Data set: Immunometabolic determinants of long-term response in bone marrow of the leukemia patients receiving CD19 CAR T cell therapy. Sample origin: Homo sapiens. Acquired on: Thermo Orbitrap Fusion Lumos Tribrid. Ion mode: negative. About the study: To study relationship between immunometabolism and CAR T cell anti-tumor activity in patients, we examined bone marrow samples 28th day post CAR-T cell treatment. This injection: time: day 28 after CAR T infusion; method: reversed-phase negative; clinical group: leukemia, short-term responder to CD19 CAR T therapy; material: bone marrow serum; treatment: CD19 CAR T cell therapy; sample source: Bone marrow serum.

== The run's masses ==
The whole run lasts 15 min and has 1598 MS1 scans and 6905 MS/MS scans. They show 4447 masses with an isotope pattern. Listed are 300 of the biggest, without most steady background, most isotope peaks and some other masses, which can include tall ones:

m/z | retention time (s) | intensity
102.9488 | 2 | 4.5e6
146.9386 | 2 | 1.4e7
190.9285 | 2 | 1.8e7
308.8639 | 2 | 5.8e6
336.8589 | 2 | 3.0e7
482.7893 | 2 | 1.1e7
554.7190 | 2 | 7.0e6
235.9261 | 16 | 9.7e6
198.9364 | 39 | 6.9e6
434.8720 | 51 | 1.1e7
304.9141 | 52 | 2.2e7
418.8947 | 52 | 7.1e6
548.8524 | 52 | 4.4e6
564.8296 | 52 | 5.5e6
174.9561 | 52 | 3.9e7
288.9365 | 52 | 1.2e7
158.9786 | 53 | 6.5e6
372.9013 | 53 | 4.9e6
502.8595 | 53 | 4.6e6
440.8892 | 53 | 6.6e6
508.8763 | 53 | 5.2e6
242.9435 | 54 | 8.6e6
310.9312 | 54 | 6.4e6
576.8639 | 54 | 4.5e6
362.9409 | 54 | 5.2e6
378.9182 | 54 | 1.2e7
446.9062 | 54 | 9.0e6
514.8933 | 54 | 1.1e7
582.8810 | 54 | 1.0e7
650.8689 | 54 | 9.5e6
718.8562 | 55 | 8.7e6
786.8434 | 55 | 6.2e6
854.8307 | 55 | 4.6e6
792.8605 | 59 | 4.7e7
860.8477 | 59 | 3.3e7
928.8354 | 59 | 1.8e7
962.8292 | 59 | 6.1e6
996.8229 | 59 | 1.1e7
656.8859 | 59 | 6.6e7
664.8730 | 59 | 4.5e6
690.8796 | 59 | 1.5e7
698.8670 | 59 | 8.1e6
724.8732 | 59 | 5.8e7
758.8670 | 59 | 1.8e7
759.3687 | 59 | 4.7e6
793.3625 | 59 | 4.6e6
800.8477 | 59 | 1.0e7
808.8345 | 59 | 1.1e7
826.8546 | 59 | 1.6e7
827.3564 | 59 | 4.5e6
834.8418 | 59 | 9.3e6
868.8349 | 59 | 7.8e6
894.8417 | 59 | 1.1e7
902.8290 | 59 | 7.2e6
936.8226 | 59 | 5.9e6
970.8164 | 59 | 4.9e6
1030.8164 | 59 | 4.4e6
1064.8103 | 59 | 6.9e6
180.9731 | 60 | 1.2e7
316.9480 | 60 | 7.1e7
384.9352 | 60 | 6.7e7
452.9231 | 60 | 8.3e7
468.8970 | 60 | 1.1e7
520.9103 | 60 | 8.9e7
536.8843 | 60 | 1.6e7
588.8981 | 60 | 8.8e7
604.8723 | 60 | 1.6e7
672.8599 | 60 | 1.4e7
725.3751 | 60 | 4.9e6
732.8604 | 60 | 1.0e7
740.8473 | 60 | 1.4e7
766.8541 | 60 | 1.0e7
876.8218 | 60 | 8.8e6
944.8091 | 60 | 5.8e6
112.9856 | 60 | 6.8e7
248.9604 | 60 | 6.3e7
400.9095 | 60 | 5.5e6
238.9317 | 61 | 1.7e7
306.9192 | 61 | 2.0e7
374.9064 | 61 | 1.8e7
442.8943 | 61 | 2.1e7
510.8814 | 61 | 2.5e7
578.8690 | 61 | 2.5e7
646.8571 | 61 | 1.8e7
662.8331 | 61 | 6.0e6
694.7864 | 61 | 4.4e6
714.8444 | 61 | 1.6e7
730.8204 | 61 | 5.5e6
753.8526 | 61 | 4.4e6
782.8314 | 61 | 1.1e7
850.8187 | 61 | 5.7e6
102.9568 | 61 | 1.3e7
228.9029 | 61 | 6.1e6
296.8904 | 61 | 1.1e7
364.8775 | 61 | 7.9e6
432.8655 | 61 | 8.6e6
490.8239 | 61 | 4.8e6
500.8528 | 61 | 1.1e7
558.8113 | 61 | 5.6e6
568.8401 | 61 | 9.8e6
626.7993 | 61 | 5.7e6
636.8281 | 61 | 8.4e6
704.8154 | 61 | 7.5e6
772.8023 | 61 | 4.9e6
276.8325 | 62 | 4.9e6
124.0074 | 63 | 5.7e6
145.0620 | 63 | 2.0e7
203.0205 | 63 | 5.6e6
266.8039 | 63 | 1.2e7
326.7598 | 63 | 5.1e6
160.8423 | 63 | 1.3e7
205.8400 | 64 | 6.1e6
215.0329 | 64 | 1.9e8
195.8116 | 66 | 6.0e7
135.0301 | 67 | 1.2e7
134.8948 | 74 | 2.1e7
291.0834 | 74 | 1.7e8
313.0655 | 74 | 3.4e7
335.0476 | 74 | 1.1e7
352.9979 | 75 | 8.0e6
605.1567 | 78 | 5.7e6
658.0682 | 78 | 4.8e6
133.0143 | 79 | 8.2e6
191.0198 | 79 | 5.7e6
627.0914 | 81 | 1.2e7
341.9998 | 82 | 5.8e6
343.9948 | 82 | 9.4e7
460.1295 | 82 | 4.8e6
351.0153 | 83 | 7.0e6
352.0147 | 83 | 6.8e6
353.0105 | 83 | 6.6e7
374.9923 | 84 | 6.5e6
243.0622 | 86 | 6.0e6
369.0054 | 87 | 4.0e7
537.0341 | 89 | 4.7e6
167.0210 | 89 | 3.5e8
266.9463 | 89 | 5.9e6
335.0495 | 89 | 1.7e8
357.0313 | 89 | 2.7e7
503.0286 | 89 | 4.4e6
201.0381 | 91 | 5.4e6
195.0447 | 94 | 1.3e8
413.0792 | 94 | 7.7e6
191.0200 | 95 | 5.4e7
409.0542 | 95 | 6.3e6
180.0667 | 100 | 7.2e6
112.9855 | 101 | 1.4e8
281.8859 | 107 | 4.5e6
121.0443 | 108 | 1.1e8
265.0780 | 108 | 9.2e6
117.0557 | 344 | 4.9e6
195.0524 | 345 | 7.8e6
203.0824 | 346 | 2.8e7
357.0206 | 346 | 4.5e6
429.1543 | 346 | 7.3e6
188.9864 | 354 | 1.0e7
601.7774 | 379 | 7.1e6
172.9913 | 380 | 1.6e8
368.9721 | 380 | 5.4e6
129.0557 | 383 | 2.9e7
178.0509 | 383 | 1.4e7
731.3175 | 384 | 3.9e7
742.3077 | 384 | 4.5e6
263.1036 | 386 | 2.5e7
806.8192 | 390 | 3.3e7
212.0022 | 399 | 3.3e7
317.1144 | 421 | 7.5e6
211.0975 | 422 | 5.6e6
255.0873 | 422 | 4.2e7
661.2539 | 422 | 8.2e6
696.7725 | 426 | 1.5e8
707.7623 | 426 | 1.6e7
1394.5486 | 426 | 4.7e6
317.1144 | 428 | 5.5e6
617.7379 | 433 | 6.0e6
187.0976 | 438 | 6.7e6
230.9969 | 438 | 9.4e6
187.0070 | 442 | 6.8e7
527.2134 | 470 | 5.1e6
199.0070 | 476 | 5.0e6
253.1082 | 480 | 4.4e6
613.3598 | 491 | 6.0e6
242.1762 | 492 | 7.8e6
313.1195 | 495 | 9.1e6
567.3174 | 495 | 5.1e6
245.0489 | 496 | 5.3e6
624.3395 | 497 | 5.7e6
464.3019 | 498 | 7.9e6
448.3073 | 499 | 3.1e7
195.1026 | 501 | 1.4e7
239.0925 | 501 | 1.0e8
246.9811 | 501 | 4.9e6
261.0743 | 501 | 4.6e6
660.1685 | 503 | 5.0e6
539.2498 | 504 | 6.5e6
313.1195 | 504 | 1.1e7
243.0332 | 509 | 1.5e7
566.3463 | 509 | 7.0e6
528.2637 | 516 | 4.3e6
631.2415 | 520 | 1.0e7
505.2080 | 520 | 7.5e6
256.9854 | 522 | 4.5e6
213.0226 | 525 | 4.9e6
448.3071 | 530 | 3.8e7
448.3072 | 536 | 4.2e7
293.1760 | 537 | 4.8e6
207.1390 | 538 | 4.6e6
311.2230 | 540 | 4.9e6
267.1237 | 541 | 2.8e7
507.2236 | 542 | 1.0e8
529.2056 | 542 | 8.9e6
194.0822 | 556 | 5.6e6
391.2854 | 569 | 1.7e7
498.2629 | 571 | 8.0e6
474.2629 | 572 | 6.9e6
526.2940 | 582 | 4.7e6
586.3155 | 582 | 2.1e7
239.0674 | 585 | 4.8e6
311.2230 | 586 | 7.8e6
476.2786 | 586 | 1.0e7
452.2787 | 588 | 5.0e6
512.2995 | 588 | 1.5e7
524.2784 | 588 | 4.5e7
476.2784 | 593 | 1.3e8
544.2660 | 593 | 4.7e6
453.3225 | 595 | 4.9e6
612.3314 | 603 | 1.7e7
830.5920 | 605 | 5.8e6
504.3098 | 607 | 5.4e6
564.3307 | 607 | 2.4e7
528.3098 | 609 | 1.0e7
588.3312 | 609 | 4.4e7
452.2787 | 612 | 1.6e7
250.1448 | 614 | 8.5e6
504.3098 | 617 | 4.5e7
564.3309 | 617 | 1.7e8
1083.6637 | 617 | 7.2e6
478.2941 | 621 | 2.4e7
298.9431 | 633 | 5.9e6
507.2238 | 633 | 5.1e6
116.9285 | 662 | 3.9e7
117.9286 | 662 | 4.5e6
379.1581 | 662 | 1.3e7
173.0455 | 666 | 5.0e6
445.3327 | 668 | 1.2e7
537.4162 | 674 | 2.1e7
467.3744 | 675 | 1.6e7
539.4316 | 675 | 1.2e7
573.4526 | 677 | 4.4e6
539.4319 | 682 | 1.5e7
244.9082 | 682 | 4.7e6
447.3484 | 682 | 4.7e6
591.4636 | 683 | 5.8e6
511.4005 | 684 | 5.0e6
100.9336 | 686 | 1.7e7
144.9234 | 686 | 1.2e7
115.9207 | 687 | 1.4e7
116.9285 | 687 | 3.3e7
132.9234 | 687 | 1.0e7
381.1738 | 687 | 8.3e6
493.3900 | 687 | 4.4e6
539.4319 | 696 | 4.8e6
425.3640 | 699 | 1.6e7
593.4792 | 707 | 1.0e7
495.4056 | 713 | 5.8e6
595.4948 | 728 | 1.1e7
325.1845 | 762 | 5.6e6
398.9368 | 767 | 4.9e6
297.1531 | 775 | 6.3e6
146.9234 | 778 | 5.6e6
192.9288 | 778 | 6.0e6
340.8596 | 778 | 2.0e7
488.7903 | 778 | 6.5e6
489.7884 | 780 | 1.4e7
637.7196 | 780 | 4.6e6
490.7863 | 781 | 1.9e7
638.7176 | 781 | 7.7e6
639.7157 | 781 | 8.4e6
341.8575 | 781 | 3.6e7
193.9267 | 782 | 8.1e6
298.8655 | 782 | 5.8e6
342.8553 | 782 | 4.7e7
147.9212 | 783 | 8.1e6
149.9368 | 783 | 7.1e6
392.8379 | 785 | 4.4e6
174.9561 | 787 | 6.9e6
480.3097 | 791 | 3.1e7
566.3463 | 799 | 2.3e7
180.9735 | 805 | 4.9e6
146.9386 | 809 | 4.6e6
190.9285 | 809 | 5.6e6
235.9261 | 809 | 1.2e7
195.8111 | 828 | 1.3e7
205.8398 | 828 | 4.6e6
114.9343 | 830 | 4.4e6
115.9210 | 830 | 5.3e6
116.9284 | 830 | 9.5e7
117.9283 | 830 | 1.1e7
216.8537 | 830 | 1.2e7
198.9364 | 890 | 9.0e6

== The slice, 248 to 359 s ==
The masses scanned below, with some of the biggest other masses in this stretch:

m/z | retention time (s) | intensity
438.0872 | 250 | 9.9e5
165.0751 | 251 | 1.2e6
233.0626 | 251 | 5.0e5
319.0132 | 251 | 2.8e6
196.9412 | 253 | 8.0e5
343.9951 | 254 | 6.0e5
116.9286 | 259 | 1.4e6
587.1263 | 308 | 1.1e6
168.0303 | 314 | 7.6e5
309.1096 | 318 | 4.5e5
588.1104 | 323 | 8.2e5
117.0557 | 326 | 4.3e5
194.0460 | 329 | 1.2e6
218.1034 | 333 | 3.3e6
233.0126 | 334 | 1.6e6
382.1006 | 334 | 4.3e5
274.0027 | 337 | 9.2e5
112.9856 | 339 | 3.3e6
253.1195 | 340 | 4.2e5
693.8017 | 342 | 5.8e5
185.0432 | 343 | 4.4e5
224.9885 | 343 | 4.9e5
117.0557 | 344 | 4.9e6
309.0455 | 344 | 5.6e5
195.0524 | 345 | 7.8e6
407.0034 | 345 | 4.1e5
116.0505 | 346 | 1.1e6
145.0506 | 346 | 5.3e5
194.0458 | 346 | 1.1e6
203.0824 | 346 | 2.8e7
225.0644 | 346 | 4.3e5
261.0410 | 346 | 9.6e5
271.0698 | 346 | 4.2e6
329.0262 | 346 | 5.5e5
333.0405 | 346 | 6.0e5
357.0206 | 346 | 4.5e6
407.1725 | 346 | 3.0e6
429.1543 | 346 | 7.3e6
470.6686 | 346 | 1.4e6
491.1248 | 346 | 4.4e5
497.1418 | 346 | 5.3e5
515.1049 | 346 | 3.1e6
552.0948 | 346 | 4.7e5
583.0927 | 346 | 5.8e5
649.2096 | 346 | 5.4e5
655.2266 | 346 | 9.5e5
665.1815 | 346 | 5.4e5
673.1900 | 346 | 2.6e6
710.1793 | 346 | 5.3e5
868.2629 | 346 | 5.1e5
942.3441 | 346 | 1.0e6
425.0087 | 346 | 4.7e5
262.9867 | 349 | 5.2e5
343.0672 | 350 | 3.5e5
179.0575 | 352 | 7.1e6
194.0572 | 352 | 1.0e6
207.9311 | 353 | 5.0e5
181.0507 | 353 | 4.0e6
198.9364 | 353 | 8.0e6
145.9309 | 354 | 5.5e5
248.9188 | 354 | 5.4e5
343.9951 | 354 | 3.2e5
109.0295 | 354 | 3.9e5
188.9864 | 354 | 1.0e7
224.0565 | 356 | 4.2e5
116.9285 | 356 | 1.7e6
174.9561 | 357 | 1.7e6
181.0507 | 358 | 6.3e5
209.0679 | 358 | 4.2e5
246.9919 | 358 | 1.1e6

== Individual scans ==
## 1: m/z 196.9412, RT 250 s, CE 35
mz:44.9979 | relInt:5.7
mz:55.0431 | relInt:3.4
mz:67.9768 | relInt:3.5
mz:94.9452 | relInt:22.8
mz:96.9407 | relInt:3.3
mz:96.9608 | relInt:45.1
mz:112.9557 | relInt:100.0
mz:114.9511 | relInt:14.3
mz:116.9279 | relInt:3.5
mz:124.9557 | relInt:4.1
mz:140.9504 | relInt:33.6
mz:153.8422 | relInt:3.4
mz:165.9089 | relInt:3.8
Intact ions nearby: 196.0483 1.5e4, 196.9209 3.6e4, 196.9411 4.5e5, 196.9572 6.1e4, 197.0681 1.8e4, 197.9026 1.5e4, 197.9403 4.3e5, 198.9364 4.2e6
Likely inorganic or metal-containing ion. (p = 0.80)

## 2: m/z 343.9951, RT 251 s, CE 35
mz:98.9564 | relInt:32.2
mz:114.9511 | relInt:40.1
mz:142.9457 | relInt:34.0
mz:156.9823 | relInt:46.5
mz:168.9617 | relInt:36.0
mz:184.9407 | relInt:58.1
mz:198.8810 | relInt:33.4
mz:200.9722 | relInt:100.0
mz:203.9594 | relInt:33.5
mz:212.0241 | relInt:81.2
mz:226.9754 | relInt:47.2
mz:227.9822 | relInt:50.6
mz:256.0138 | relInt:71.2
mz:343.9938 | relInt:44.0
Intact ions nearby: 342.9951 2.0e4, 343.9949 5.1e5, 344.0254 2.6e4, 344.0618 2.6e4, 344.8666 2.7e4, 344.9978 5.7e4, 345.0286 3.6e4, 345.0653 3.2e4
Likely inorganic or metal-containing ion. (p = 0.80)

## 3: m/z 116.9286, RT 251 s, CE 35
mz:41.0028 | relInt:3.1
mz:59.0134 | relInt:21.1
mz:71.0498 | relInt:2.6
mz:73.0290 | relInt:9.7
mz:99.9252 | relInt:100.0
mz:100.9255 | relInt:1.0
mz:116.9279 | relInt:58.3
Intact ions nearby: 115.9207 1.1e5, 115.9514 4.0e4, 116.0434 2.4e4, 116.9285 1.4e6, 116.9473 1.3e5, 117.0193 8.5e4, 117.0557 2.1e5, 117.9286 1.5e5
No annotation.

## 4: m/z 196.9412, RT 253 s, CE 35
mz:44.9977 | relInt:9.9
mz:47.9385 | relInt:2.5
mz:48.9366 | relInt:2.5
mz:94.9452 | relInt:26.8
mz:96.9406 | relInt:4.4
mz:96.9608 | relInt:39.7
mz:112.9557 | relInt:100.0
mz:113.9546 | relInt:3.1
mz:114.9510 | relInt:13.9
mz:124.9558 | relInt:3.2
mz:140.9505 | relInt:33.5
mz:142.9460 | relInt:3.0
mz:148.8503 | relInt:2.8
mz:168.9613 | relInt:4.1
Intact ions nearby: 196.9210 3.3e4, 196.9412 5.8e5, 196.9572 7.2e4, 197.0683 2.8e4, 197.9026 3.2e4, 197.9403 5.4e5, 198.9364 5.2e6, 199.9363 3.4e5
Likely inorganic or metal-containing ion. (p = 0.80)

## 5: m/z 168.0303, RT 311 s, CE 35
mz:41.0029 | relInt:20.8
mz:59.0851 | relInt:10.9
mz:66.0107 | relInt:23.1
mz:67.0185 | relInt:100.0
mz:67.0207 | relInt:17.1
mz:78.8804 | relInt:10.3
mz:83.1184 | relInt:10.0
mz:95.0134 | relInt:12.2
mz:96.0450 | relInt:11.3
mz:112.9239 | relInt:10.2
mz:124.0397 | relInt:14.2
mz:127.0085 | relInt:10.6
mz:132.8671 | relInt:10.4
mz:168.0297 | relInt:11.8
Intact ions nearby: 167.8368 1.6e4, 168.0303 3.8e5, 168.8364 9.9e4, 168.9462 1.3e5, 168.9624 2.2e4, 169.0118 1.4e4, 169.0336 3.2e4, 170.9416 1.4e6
Peaks explained: 67.0185 C4H3O-, 41.0029 C2HO-. The ion is C7H6NO4-. (p = 1.00)

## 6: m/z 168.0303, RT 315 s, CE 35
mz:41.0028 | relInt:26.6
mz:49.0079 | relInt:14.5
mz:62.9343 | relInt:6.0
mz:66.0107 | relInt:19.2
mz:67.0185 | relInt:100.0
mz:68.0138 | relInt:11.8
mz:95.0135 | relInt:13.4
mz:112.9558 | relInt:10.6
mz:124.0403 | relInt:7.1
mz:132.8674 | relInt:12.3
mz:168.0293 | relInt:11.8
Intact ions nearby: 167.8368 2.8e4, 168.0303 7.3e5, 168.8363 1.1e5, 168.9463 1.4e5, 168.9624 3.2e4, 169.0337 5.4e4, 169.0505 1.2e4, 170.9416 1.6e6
Tentative: N-(2-furoyl)glycine (C7H7NO4, [M-H]-), O=C(O)CNC(=O)c1ccco1, or a close isomer.

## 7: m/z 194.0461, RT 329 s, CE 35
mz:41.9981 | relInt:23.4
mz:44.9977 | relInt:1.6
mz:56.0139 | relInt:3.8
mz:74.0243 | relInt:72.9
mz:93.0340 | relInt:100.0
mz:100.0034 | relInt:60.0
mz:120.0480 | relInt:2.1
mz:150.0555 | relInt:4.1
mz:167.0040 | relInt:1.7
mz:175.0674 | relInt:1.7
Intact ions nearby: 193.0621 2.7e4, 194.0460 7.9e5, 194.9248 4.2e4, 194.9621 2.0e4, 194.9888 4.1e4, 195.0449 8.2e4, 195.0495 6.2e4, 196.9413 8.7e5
Fragment formulas: 150.0555 C8H8NO2-, 100.0034 C3H2NO3-, 93.0340 C6H5O-, 74.0243 C2H4NO2-, 56.0139 C2H2NO-, 41.9981 CNO-. [M-H]- of 4-Hydroxyhippuric acid (C9H9NO4); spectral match. C(=O)(NCC(=O)O)c1ccc(O)cc1 A positional isomer or stereoisomer could give the same spectrum.

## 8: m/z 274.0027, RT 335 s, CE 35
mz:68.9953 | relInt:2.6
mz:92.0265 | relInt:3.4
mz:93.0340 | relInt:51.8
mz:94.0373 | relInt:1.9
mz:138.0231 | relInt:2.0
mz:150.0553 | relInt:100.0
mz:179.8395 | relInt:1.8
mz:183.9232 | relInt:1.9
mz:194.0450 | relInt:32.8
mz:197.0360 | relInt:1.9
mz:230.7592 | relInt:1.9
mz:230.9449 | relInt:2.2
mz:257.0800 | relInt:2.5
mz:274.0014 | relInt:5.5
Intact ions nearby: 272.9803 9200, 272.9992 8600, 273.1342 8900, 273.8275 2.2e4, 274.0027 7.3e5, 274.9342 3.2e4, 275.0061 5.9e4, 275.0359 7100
Assigned product ions: 194.0450 C9H8NO4-, 150.0553 C8H8NO2-, 93.0340 C6H5O-. The ion is C9H8NO7S-. (p = 1.00)

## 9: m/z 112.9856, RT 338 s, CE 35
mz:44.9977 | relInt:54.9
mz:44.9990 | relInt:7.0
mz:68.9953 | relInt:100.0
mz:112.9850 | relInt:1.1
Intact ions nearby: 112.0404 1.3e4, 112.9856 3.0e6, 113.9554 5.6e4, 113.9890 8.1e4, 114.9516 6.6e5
Likely formula C2HF3O2 ([M-H]-, ion C2F3O2-). (p = 0.98).
Candidates for C2HF3O2 [M-H]-, with the chance of each: Trifluoroacetic acid, O=C(O)C(F)(F)F (0.49) | 2,2-difluoro-2-hydroxyacetyl fluoride, O=C(F)C(O)(F)F (0.09) | 3,3,4-trifluorodioxetane, FC1OOC1(F)F (0.06) | none of these (0.36)

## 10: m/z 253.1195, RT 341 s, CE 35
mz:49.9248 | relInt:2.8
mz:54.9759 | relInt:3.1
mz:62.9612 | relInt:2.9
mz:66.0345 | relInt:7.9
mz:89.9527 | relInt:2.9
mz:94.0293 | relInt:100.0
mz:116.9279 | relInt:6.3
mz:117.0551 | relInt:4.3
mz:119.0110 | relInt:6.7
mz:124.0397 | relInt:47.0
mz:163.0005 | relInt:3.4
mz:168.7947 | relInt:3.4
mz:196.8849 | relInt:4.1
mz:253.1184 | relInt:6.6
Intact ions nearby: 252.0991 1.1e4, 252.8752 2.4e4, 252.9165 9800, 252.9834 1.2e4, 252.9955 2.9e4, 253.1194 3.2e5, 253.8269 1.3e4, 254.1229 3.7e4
Tentative formulas, best first: C12H17N2O4-, score 0.83. The first would be C12H18N2O4 as [M-H]-.

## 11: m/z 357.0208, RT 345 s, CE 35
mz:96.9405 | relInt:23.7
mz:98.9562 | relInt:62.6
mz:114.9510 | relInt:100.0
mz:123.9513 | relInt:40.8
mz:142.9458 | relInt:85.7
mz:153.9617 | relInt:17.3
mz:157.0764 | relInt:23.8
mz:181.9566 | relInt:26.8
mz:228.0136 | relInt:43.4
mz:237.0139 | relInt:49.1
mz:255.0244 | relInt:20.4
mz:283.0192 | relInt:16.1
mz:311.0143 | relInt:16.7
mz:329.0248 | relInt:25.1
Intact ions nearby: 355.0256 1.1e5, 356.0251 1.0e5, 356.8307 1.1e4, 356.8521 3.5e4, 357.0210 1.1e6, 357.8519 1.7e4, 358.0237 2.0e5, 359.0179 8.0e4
Likely inorganic or metal-containing ion. (p = 0.80)

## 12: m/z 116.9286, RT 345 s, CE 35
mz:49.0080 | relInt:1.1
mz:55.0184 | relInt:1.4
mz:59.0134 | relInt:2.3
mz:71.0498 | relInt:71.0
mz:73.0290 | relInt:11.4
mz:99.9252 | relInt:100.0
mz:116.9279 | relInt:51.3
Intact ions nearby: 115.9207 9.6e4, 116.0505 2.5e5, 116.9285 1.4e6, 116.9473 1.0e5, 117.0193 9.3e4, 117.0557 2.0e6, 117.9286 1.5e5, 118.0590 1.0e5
Unknown. The spectrum may be mixed.

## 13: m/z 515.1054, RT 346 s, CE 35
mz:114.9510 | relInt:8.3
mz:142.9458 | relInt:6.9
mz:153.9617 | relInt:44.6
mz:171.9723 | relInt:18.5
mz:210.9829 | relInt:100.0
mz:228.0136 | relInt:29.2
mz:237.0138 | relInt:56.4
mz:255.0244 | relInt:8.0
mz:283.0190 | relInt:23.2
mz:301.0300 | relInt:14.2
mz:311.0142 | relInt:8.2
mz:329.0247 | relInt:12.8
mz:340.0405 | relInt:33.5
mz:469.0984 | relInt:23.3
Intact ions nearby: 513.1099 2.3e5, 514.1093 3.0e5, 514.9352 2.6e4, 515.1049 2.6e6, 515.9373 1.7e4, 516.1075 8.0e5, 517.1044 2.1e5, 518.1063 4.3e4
Neutral losses: CH2O2 to 469.0984. Tentative formulas, best first: C22H19N4O11-, score 0.41.

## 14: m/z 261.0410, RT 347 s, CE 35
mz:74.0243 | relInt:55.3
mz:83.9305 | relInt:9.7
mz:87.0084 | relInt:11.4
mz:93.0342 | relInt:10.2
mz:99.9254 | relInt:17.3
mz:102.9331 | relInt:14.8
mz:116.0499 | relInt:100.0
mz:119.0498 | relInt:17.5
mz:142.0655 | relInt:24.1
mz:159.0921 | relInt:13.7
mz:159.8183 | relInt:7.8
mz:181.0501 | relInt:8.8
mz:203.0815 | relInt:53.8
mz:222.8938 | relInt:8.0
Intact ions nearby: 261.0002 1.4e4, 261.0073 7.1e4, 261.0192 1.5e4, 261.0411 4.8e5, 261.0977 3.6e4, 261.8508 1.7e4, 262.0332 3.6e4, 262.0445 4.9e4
No confident match or formula.

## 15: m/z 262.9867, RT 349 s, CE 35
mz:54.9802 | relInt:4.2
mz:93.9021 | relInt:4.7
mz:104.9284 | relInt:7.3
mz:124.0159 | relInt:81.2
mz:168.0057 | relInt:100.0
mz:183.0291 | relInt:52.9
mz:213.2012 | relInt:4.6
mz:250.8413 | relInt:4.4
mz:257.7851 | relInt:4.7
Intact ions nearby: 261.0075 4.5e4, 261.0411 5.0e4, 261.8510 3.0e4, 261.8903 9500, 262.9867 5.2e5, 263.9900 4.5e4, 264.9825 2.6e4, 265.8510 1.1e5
Likely formula C8H8O8S ([M-H]-, ion C8H7O8S-). (p = 0.99).
Candidates for C8H8O8S [M-H]-, with the chance of each: 3-hydroxy-5-methoxy-4-(sulfooxy)benzoic acid, COc1cc(C(=O)O)cc(O)c1OS(=O)(=O)O (0.10) | Methylgallic O-sulfate, COc1c(O)cc(C(=O)O)cc1OS(=O)(=O)O (0.06) | 4-hydroxy-3-methoxy-5-sulfooxybenzoic acid, COc1cc(C(=O)O)cc(OS(=O)(=O)O)c1O (0.03) | none of these (0.81)

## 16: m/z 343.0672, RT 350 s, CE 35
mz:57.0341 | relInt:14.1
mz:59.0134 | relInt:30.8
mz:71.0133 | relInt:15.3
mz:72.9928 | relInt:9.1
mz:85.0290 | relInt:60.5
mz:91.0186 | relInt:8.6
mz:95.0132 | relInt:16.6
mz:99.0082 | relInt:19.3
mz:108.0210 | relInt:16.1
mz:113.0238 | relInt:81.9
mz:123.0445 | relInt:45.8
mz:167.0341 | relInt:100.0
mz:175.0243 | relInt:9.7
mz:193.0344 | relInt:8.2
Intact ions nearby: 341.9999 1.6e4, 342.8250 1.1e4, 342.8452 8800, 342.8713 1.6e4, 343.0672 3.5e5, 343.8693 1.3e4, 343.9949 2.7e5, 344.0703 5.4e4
Neutral losses: C6H8O6 to 167.0341. Assigned ions: 167.0341 C8H7O4-, 113.0238 C5H5O3-. [M-H]- of C14H16O10; a weak lead is Vanillic acid glucuronide, COc1cc(C(=O)OC2OC(C(=O)O)C(O)C(O)C2O)ccc1O or something close to it. (p = 0.52).
Candidates for C14H16O10 [M-H]-, with the chance of each: Vanillic acid glucuronide, COc1cc(C(=O)OC2OC(C(=O)O)C(O)C(O)C2O)ccc1O (0.08) | Vanillic acid 4-O-glucuronide, COc1cc(C(=O)O)ccc1OC1OC(C(=O)O)C(O)C(O)C1O (0.04) | none of these (0.88)

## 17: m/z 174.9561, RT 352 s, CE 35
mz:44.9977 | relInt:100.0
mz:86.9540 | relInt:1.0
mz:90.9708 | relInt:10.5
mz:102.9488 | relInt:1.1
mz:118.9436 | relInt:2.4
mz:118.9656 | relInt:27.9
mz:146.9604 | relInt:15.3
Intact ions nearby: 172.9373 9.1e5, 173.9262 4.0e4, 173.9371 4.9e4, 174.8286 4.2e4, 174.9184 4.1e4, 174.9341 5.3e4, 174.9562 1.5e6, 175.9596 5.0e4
Likely inorganic or metal-containing ion. (p = 0.80)

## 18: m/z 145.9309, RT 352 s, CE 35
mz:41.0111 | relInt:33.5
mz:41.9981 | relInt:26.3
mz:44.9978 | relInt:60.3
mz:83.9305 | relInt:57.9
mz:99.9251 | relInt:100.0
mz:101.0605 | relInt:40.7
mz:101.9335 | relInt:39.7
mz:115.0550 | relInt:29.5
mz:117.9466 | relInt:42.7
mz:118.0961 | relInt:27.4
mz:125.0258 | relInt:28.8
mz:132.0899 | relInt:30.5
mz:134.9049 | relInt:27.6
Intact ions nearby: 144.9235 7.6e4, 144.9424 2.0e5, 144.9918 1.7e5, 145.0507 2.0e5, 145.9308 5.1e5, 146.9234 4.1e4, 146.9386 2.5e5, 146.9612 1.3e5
Likely inorganic or metal-containing ion. This scan alone may not settle the call. (p = 0.78)

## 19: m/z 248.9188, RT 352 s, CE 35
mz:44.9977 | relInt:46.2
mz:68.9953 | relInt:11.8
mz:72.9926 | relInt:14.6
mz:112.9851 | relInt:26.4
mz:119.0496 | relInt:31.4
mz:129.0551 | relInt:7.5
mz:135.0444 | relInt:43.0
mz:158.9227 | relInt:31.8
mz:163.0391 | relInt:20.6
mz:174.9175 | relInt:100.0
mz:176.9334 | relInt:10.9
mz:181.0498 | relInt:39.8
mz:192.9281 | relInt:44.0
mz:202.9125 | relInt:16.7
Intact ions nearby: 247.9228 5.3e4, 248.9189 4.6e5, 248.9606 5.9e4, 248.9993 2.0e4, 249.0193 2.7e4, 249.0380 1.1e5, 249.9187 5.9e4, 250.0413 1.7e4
Likely inorganic or metal-containing ion. (p = 0.80)

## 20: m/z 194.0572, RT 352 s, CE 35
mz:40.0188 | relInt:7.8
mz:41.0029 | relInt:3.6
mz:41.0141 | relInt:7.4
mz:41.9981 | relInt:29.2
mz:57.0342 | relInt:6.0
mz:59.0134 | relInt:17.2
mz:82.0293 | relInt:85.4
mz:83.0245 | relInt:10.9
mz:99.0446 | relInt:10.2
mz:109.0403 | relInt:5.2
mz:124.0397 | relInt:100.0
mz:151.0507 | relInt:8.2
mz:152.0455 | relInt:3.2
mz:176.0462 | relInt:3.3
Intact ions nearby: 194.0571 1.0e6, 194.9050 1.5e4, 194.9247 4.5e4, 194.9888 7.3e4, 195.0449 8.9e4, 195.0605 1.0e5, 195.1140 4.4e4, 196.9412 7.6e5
Fragments: 124.0397 C6H6NO2-, 82.0293 C4H4NO-. Likely formula C8H9N3O3 ([M-H]-, ion C8H8N3O3-). (p = 0.91)

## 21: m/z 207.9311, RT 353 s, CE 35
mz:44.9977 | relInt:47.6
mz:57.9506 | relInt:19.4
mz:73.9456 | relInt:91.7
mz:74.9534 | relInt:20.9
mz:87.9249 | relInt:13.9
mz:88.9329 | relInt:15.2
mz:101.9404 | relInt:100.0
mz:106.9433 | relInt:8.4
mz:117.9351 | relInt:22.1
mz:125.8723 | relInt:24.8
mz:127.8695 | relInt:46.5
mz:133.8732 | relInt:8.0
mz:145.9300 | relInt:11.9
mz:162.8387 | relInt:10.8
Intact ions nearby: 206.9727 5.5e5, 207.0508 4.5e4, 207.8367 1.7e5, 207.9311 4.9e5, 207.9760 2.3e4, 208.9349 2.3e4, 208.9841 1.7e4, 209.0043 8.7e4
Likely inorganic or metal-containing ion. (p = 0.80)

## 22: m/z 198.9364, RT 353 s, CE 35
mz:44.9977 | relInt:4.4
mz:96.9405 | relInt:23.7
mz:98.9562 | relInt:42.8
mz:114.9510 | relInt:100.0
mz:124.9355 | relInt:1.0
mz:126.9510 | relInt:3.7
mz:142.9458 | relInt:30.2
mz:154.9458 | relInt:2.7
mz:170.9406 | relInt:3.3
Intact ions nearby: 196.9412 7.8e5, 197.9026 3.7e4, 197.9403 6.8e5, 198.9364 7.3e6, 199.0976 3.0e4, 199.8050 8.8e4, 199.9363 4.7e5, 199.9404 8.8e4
Likely inorganic or metal-containing ion. (p = 0.80)

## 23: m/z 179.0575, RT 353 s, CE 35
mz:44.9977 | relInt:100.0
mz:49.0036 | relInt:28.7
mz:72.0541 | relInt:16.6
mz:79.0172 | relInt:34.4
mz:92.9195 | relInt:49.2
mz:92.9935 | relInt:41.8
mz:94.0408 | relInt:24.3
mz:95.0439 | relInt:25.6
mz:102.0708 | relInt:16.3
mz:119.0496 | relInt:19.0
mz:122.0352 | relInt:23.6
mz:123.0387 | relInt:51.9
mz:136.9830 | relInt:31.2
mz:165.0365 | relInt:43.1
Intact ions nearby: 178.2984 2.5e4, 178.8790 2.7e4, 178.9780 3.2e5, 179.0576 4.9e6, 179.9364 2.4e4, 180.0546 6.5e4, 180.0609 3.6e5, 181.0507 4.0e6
Likely formula C7H8N4O2 ([M-H]-, ion C7H7N4O2-). Some main peaks are unassigned, so the spectrum may be mixed.

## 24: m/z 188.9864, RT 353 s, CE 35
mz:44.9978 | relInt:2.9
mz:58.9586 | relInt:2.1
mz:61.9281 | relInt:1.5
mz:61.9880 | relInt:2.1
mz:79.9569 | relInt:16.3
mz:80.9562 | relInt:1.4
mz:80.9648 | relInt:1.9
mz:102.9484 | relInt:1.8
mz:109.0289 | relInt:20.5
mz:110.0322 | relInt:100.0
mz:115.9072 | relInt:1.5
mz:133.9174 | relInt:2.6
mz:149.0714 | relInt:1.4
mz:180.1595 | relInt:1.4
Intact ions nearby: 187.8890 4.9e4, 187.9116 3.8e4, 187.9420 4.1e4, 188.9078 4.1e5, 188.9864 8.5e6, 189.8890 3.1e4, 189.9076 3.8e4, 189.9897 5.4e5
Neutral losses: SO3 to 109.0289. Likely formula C6H6O5S ([M-H]-, ion C6H5O5S-). Some main peaks are unassigned, so the spectrum may be mixed.

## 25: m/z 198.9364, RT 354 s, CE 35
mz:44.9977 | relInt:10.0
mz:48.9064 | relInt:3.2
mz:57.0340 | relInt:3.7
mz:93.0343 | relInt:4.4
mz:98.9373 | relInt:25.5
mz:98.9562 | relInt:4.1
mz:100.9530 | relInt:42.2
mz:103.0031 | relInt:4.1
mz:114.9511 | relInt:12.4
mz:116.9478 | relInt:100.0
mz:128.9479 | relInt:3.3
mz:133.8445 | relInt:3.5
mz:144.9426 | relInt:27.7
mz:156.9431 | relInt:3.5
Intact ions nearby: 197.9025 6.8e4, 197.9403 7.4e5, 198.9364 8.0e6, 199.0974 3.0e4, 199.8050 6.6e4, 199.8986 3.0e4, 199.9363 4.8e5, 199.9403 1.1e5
Likely inorganic or metal-containing ion. (p = 0.80)

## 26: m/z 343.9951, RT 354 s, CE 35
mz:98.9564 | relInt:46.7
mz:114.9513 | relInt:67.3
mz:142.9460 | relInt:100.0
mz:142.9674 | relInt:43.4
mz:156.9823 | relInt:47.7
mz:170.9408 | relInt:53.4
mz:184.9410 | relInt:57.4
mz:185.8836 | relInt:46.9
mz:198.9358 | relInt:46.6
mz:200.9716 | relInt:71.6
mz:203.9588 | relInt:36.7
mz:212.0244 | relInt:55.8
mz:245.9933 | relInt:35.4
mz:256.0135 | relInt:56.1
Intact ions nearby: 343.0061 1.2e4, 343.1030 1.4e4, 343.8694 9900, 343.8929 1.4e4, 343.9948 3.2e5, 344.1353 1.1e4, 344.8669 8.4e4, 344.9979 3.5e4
Likely inorganic or metal-containing ion. (p = 0.80)

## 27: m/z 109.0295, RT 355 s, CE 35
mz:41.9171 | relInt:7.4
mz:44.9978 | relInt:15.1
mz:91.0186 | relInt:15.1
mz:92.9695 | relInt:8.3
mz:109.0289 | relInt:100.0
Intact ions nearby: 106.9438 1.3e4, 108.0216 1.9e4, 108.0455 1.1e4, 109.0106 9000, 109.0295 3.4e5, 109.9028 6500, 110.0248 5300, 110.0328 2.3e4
Elutes with scan 24, whose fragments include this mass, so it may be a piece formed before the scan. Without that clue: Neutral losses: H2O to 91.0186. Likely formula C6H6O2 ([M-H]-, ion C6H5O2-). (p = 0.86).
Candidates for C6H6O2 [M-H]-, with the chance of each: Catechol, Oc1ccccc1O (0.41) | O=C1C=CCC(O)=C1 (0.04) | none of these (0.55)

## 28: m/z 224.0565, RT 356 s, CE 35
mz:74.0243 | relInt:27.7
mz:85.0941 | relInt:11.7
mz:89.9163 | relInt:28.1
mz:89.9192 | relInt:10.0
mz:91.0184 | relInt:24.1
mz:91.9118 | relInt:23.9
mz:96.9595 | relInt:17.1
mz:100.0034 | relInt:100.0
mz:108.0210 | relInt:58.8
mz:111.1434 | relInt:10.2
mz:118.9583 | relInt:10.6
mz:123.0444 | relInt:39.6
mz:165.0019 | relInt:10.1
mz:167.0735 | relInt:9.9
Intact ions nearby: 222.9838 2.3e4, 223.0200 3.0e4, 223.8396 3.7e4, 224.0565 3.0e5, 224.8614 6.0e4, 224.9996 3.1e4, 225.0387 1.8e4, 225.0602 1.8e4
The ion is C10H10NO5-. (p = 1.00) Class: Carboxylic acids and derivatives.

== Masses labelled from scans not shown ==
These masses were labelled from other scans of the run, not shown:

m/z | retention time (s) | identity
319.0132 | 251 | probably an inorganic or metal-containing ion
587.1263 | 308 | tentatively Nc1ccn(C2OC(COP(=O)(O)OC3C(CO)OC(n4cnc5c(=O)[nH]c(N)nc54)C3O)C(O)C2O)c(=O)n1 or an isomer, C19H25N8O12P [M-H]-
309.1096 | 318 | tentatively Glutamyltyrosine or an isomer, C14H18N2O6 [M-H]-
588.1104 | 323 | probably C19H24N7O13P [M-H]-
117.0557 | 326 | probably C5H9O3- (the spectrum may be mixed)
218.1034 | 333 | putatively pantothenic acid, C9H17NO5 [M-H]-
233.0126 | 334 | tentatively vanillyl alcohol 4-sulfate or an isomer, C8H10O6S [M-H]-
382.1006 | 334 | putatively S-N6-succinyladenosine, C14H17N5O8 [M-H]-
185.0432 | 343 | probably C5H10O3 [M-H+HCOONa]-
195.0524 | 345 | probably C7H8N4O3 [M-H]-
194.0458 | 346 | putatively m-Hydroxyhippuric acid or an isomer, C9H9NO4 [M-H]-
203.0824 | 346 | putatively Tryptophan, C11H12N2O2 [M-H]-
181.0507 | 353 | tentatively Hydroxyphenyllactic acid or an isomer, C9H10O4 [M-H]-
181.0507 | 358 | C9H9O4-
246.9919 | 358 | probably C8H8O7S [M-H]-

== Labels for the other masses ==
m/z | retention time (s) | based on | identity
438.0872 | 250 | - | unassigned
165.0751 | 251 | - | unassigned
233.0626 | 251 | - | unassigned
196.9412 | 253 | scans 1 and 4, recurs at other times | probably an inorganic or metal-containing ion (perhaps background, or a peak's tail)
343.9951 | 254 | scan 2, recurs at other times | probably an inorganic or metal-containing ion (perhaps background, or a peak's tail)
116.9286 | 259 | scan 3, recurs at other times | unassigned (perhaps background, or a peak's tail)
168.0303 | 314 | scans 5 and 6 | tentatively N-(2-furoyl)glycine or an isomer, C7H7NO4 [M-H]-
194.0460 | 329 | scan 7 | putatively 4-Hydroxyhippuric acid, C9H9NO4 [M-H]-
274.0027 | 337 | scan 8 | C9H8NO7S-
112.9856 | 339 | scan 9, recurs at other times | probably C2HF3O2 [M-H]- (perhaps background, or a peak's tail)
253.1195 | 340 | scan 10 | unassigned
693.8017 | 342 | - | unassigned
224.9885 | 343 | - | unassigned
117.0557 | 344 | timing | probably [M-H]- of the molecule that gives 185.0432 (C5H10O3)
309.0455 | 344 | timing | probably [M+CF3COO]- of the molecule that gives 195.0524 (C7H8N4O3)
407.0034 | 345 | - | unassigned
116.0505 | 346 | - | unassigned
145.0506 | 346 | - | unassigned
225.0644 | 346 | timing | probably [M+Na-2H]- of the molecule that gives 203.0824 (putatively Tryptophan)
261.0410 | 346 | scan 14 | unassigned
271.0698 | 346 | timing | probably [M-H+HCOONa]- of the molecule that gives 203.0824 (putatively Tryptophan)
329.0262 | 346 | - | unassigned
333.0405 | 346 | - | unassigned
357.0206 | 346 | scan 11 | probably an inorganic or metal-containing ion
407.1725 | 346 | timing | probably [2M-H]- of the molecule that gives 203.0824 (putatively Tryptophan)
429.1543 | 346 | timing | probably [2M+Na-2H]- of the molecule that gives 203.0824 (putatively Tryptophan)
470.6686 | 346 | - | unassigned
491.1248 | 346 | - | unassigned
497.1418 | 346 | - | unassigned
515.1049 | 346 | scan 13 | unassigned
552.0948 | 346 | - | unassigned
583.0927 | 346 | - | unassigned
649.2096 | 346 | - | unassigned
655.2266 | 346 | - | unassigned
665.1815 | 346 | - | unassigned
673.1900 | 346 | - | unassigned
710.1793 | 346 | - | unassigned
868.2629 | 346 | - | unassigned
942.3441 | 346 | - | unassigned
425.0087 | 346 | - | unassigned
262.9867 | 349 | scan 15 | probably C8H8O8S [M-H]-
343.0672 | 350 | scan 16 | tentatively Vanillic acid glucuronide or an isomer, C14H16O10 [M-H]-
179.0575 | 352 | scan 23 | probably C7H8N4O2 [M-H]- (the spectrum may be mixed)
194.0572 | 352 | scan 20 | probably C8H9N3O3 [M-H]-
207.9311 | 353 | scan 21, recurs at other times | probably an inorganic or metal-containing ion (perhaps background, or a peak's tail)
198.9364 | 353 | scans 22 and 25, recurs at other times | probably an inorganic or metal-containing ion (perhaps background, or a peak's tail)
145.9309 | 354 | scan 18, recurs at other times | probably an inorganic or metal-containing ion (perhaps background, or a peak's tail)
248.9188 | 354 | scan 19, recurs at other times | probably an inorganic or metal-containing ion (perhaps background, or a peak's tail)
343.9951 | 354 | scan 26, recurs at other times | probably an inorganic or metal-containing ion (perhaps background, or a peak's tail)
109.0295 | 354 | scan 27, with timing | C6H5O2-, probably an in-source fragment of the molecule that gives 188.9864 (C6H6O5S)
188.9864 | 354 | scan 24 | probably C6H6O5S [M-H]- (the spectrum may be mixed)
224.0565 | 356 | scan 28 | C10H10NO5-
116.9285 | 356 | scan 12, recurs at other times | unassigned (perhaps background, or a peak's tail)
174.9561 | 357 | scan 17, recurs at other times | probably an inorganic or metal-containing ion (perhaps background, or a peak's tail)
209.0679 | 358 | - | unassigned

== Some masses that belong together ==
- At 343 s, 2 masses probably come from one molecule, C5H10O3: 185.0432 [M-H+HCOONa]- and 117.0557 [M-H]-.
- At 345 s, 2 masses probably come from one molecule, C7H8N4O3: 195.0524 [M-H]- and 309.0455 [M+CF3COO]-.
- At 346 s, 5 masses probably come from one molecule, putatively Tryptophan (C11H12N2O2): 203.0824 [M-H]-, 225.0644 [M+Na-2H]-, 271.0698 [M-H+HCOONa]-, 407.1725 [2M-H]- and 429.1543 [2M+Na-2H]-.
- At 354 s, 2 masses probably come from one molecule, C6H6O5S: 188.9864 [M-H]- and 109.0295 fragment.